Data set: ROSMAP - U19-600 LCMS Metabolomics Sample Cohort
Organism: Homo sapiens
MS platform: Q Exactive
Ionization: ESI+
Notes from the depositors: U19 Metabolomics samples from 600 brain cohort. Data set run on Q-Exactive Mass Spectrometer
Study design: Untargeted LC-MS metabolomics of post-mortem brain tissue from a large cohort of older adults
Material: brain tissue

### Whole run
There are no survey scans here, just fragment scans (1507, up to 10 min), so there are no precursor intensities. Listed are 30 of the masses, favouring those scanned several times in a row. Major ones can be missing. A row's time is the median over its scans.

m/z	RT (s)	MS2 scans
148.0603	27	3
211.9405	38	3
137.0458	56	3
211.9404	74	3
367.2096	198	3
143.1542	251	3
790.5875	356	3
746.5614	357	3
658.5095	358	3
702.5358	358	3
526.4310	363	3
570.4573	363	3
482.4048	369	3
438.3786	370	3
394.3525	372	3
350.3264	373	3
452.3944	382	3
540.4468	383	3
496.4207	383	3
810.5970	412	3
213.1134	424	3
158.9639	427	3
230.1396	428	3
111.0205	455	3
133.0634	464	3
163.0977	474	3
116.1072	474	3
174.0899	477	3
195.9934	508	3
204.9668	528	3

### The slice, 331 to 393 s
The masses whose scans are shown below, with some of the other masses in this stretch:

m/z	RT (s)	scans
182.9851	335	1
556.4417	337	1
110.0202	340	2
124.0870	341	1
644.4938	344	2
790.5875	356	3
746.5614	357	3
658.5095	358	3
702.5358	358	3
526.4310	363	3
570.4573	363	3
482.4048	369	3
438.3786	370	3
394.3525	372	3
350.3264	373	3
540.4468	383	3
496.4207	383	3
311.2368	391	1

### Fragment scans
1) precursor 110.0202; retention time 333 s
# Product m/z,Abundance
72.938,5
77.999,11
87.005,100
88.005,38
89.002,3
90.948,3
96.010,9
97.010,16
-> Likely inorganic or metal-containing ion.

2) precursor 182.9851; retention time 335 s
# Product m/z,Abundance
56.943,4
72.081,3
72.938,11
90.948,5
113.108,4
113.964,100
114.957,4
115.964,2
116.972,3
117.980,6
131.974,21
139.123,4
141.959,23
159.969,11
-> Likely inorganic or metal-containing ion.

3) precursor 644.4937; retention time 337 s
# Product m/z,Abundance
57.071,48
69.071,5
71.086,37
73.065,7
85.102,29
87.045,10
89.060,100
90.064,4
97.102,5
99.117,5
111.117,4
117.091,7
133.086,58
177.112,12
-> [M+NH4]+ of C32H66O11; a weak lead is CCCCCCCCCCCCOCCOCCOCCOCCOCCOCCOCCOCCOCCOCCO or something close to it.
Peak assignments: 177.112 = C8H17O4+ | 133.086 = C6H13O3+ | 117.091 = C6H13O2+ | 111.117 = C8H15+ | 99.117 = C7H15+ | 97.102 = C7H13+ | 89.060 = C4H9O2+ | 87.045 = C4H7O2+ | 85.102 = C6H13+ | 73.065 = C4H9O+ | 71.086 = C5H11+ | 69.071 = C5H9+ | 57.071 = C4H9+

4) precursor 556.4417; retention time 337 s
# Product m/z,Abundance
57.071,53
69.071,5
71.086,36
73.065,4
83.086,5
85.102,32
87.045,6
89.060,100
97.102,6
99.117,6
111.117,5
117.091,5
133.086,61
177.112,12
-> [M+NH4]+ of C28H58O9; probably Octaethylene glycol monododecyl ether, CCCCCCCCCCCCOCCOCCOCCOCCOCCOCCOCCOCCO or a near isomer.
Peak assignments: 177.112 = C8H17O4+ | 133.086 = C6H13O3+ | 117.091 = C6H13O2+ | 111.117 = C8H15+ | 99.117 = C7H15+ | 97.102 = C7H13+ | 89.060 = C4H9O2+ | 87.045 = C4H7O2+ | 85.102 = C6H13+ | 83.086 = C6H11+ | 73.065 = C4H9O+ | 71.086 = C5H11+ | 69.071 = C5H9+ | 57.071 = C4H9+

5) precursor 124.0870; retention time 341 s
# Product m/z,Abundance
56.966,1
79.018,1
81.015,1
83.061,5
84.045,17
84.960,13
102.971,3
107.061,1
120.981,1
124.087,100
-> Ion formula C6H10N3+; adduct and structure open. A better scan would help confirm this.

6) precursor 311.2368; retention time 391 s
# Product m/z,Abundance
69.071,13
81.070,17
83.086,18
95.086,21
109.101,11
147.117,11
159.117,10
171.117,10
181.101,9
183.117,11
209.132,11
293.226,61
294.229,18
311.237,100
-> Ion formula C22H31O+; adduct and structure open.
Peak assignments: 311.237 = C22H31O+ precursor | 209.132 = C16H17+ loss of C6H14O | 183.117 = C14H15+ loss of C8H16O | 181.101 = C14H13+ loss of C8H18O | 171.117 = C13H15+ loss of C9H16O | 159.117 = C12H15+ loss of C10H16O | 147.117 = C11H15+ loss of C11H16O | 109.101 = C8H13+ | 95.086 = C7H11+ | 83.086 = C6H11+ | 81.070 = C6H9+ | 69.071 = C5H9+

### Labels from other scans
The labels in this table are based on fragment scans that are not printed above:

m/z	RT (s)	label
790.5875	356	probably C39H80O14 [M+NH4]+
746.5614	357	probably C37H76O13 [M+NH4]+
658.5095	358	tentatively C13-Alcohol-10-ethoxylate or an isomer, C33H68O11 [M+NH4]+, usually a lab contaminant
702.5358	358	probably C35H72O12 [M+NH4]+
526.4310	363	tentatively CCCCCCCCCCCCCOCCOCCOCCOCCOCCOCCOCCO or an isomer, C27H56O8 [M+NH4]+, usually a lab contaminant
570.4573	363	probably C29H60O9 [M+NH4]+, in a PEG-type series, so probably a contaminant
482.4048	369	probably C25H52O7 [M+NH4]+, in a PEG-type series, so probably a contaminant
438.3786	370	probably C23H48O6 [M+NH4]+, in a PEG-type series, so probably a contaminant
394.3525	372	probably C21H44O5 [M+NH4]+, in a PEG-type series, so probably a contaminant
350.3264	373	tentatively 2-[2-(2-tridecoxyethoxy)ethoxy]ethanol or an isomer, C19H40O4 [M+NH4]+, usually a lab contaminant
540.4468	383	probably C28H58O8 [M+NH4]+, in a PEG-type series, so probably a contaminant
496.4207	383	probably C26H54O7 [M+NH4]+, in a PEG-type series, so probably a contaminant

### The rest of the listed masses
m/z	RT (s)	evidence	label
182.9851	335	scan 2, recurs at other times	probably an inorganic or metal-containing ion (perhaps background, or a peak's tail)
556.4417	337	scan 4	likely Octaethylene glycol monododecyl ether or an isomer, C28H58O9 [M+NH4]+, usually a lab contaminant
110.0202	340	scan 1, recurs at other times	probably an inorganic or metal-containing ion (perhaps background, or a peak's tail)
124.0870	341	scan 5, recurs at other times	probably C6H10N3+ (perhaps background, or a peak's tail)
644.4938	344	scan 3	tentatively CCCCCCCCCCCCOCCOCCOCCOCCOCCOCCOCCOCCOCCOCCO or an isomer, C32H66O11 [M+NH4]+, usually a lab contaminant
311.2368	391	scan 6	C22H31O+